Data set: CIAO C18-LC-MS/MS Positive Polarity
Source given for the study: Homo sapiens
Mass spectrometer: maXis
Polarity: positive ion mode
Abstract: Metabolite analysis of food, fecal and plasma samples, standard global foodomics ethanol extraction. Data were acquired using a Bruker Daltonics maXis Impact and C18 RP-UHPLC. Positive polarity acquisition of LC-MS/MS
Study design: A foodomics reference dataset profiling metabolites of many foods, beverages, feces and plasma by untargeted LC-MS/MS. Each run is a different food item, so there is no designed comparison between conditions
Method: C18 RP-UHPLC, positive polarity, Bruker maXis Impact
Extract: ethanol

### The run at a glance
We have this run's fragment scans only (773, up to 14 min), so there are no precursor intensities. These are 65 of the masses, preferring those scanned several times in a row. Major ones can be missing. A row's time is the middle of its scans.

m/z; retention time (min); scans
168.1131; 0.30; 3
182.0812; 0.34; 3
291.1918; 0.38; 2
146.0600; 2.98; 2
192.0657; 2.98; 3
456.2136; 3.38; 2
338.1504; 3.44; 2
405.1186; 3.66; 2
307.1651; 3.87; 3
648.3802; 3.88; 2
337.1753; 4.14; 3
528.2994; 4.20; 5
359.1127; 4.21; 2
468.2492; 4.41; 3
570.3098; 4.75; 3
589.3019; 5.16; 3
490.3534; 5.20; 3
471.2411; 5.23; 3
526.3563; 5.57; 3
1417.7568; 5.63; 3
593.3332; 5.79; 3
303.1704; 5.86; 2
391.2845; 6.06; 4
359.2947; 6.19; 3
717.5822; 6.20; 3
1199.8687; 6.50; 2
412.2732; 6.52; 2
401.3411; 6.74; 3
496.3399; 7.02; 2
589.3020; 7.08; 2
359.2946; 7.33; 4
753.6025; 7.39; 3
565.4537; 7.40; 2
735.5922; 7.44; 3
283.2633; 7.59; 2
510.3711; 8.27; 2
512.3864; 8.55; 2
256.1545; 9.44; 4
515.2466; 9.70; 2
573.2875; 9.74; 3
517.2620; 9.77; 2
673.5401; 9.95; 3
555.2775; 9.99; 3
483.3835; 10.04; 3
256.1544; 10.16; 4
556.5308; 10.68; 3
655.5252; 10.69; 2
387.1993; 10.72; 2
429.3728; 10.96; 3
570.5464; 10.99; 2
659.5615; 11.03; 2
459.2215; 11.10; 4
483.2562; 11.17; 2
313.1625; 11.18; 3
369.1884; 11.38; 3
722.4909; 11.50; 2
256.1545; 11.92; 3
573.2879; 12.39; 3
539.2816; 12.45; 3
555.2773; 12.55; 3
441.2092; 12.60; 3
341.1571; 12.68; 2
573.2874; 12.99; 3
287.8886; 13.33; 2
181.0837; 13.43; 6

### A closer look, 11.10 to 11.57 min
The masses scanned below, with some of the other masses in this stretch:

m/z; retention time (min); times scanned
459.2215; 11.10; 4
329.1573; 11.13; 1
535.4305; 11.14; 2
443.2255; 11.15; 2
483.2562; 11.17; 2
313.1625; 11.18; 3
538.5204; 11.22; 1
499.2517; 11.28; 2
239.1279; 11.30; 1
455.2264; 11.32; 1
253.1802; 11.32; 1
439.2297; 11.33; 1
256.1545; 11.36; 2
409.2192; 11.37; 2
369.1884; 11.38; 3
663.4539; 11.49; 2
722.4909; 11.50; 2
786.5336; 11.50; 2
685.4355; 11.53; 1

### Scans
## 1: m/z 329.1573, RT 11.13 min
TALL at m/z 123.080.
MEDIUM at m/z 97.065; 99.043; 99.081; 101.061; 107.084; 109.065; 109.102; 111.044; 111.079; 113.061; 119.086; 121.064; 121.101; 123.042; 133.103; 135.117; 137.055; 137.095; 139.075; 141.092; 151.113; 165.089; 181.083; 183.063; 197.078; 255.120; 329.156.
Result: Tentative composition C14H26NaO7+. The call may need more than this one scan.
Annotated peaks: 97.065 C6H9O+; 99.043 C5H7O2+; 99.081 C6H11O+; 109.065 C7H9O+; 109.102 C8H13+; 111.044 C6H7O2+; 119.086 C9H11+; 135.117 C10H15+; 139.075 C8H11O2+; 165.089 C8H14NaO2+ (loss of C6H12O5); 181.083 C8H14NaO3+ (loss of C6H12O4); 183.063 C7H12NaO4+ (loss of C7H14O3); 197.078 C8H14NaO4+ (loss of C6H12O3); 255.120 C11H20NaO5+ (loss of C3H6O2); 329.156 C14H26NaO7+ (precursor)

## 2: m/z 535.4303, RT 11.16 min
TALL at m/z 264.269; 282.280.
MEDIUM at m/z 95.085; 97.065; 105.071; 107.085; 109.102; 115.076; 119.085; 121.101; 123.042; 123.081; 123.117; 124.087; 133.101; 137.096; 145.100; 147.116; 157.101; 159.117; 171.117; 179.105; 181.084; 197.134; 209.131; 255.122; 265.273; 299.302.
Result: Low-mass fragments fit 171.117 C13H15+, 159.117 C12H15+, 157.101 C12H13+, 123.117 C9H15+, 119.085 C9H11+, 97.065 C6H9O+, 95.085 C7H11+. No confident formula. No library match.

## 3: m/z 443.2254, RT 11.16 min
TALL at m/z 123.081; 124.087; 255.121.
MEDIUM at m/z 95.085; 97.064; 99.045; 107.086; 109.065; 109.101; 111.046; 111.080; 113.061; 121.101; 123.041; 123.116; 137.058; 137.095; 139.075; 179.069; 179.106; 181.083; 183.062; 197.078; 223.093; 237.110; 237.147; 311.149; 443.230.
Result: Low-mass fragments fit 124.087 C6H10N3+, 111.080 C7H11O+, 109.101 C8H13+, 109.065 C7H9O+, 107.086 C8H11+, 99.045 C5H7O2+, 95.085 C7H11+. No confident formula. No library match.

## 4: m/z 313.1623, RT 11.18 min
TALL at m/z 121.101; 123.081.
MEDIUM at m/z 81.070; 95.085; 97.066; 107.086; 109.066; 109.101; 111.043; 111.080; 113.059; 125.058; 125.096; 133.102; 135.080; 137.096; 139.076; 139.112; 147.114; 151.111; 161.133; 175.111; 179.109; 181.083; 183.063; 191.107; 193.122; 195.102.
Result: Tentative composition C14H26NaO6+. The call may need more than this one scan.
Annotated peaks: 81.070 C6H9+; 95.085 C7H11+; 97.066 C6H9O+; 107.086 C8H11+; 109.101 C8H13+; 111.043 C6H7O2+; 111.080 C7H11O+; 113.059 C6H9O2+; 125.096 C8H13O+ (loss of C6H13NaO5); 133.102 C10H13+; 135.080 C9H11O+; 137.096 C9H13O+; 139.076 C8H11O2+; 139.112 C9H15O+ (loss of C5H11NaO5); 151.111 C10H15O+; 161.133 C12H17+; 175.111 C12H15O+; 181.083 C8H14NaO3+ (loss of C6H12O3); 183.063 C7H12NaO4+ (loss of C7H14O2); 191.107 C12H15O2+; 193.122 C12H17O2+; 195.102 C11H15O3+

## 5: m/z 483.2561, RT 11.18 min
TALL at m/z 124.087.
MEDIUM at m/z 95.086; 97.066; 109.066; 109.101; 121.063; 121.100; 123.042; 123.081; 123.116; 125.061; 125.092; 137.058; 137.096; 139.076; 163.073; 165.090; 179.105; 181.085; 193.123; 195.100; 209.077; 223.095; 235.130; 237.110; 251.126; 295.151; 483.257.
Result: Low-mass fragments fit 137.096 C9H13O+, 124.087 C6H10N3+, 95.086 C7H11+. No confident formula. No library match.

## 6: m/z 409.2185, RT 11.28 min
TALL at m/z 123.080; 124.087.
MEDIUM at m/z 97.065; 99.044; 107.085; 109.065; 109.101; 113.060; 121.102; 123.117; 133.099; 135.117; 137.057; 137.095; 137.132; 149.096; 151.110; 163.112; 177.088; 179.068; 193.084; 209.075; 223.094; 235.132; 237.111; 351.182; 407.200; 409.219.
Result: Low-mass fragments fit 163.112 C11H15O+, 137.132 C10H17+, 123.117 C9H15+, 113.060 C6H9O2+, 109.101 C8H13+, 109.065 C7H9O+, 107.085 C8H11+, 97.065 C6H9O+. No confident formula. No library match.

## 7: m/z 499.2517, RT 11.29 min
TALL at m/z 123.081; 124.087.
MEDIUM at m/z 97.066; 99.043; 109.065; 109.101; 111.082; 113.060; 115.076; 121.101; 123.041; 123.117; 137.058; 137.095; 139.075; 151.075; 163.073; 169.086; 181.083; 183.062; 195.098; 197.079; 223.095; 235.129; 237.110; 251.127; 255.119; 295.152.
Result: Tentative composition C23H40NaO10+.
Annotated peaks: 97.066 C6H9O+; 99.043 C5H7O2+; 109.065 C7H9O+; 109.101 C8H13+; 113.060 C6H9O2+; 115.076 C6H11O2+; 123.117 C9H15+; 137.058 C6H10NaO2+; 139.075 C8H11O2+; 151.075 C9H11O2+; 163.073 C8H12NaO2+; 169.086 C9H13O3+; 181.083 C8H14NaO3+; 183.062 C7H12NaO4+; 195.098 C9H16NaO3+; 197.079 C8H14NaO4+; 223.095 C10H16NaO4+; 237.110 C11H18NaO4+; 295.152 C14H24NaO5+

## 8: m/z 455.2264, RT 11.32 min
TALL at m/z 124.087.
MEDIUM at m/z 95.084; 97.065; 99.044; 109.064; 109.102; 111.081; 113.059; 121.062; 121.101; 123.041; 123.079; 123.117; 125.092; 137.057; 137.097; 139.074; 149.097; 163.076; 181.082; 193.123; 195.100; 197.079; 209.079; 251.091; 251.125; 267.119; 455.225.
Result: Low-mass fragments fit 149.097 C10H13O+, 137.097 C9H13O+, 124.087 C6H10N3+, 123.117 C9H15+, 99.044 C5H7O2+, 97.065 C6H9O+. No confident formula. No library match.

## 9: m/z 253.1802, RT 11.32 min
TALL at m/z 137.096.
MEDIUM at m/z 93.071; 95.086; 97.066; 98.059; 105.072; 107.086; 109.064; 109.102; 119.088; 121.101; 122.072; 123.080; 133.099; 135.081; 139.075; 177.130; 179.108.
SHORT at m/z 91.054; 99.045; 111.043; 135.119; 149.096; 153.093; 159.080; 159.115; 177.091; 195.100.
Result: Ion C15H25O3+, likely [M+H]+ of C15H24O3; structure open.
Annotated peaks: 91.054 C7H7+ (loss of C8H18O3); 93.071 C7H9+ (loss of C8H16O3); 95.086 C7H11+ (loss of C8H14O3); 99.045 C5H7O2+ (loss of C10H18O); 107.086 C8H11+ (loss of C7H14O3); 109.064 C7H9O+ (loss of C8H16O2); 109.102 C8H13+ (loss of C7H12O3); 122.072 C8H10O+•; 135.081 C9H11O+ (loss of C6H14O2); 137.096 C9H13O+ (loss of C6H12O2); 139.075 C8H11O2+ (loss of C7H14O); 149.096 C10H13O+ (loss of C5H12O2)

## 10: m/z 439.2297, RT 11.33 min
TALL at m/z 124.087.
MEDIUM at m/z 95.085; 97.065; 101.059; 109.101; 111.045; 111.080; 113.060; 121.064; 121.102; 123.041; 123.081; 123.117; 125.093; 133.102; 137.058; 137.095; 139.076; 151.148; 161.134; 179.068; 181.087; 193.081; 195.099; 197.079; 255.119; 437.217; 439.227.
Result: Low-mass fragments fit 151.148 C11H19+, 139.076 C8H11O2+, 133.102 C10H13+, 124.087 C6H10N3+, 123.117 C9H15+, 113.060 C6H9O2+, 109.101 C8H13+. No confident formula. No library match.

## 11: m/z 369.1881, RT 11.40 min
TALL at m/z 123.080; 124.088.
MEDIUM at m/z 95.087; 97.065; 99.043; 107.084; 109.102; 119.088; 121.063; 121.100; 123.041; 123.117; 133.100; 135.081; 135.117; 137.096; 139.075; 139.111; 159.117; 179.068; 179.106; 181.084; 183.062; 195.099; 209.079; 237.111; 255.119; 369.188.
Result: Tentative composition C17H30NaO7+. This ion alone may not settle the call.
Annotated peaks: 97.065 C6H9O+; 109.102 C8H13+; 121.063 C6H10NaO+; 123.117 C9H15+; 135.081 C9H11O+; 135.117 C10H15+; 137.096 C9H13O+; 139.075 C8H11O2+; 139.111 C9H15O+; 159.117 C12H15+; 179.068 C8H12NaO3+ (loss of C9H18O4); 179.106 C11H15O2+; 181.084 C8H14NaO3+ (loss of C9H16O4); 183.062 C7H12NaO4+ (loss of C10H18O3); 195.099 C9H16NaO3+ (loss of C8H14O4); 237.111 C11H18NaO4+ (loss of C6H12O3); 369.188 C17H30NaO7+ (precursor)

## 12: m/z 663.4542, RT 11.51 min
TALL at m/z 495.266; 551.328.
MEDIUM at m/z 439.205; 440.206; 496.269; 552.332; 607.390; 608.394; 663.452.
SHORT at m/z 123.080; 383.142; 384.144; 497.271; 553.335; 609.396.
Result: Tris(2,4-di-tert-butylphenyl)phosphate, C42H63O4P, [M+H]+, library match (level 2). SMILES CC(C)(C)c1ccc(OP(=O)(Oc2ccc(C(C)(C)C)cc2C(C)(C)C)Oc2ccc(C(C)(C)C)cc2C(C)(C)C)c(C(C)(C)C)c1.
Annotated peaks: 383.142 C22H24O4P+; 439.205 C26H32O4P+; 495.266 C30H40O4P+ (loss of C12H24); 551.328 C34H48O4P+ (loss of C8H16); 607.390 C38H56O4P+ (loss of C4H8); 663.452 C42H64O4P+ (precursor)

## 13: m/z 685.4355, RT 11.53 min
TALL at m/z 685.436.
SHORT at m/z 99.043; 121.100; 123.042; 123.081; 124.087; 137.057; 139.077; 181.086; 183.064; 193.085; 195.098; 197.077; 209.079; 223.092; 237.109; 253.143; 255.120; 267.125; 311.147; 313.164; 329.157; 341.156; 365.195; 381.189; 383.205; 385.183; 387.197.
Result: Comes out with scan 12, and the two masses fit one molecule, C42H63O4P, as [M+H]+ there and [M+Na]+ here. That would make the ion C42H63NaO4P+.

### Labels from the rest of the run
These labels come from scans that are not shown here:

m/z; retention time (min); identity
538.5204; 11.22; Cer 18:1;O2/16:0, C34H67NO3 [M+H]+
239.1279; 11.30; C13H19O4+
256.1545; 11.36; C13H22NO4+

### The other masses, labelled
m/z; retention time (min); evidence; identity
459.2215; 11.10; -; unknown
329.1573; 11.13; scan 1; tentatively C14H26NaO7+
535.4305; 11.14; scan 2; unknown
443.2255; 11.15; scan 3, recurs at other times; unknown (perhaps background, or a peak's tail)
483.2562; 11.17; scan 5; unknown
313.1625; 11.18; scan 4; tentatively C14H26NaO6+
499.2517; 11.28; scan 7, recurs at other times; tentatively C23H40NaO10+ (perhaps background, or a peak's tail)
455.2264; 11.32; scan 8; unknown
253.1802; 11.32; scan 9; probably C15H24O3 [M+H]+
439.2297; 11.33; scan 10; unknown
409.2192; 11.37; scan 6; unknown
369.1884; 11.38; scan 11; tentatively C17H30NaO7+
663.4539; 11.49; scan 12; putatively Tris(2,4-di-tert-butylphenyl)phosphate, C42H63O4P [M+H]+, usually a lab contaminant
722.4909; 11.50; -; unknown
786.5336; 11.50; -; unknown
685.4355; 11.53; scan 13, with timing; probably [M+Na]+ of the molecule that gives 663.4539 (putatively Tris(2,4-di-tert-butylphenyl)phosphate), usually a lab contaminant

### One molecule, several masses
- At 11.49 min, 2 masses probably come from one molecule, putatively Tris(2,4-di-tert-butylphenyl)phosphate (C42H63O4P), usually a lab contaminant: 663.4539 [M+H]+ and 685.4355 [M+Na]+.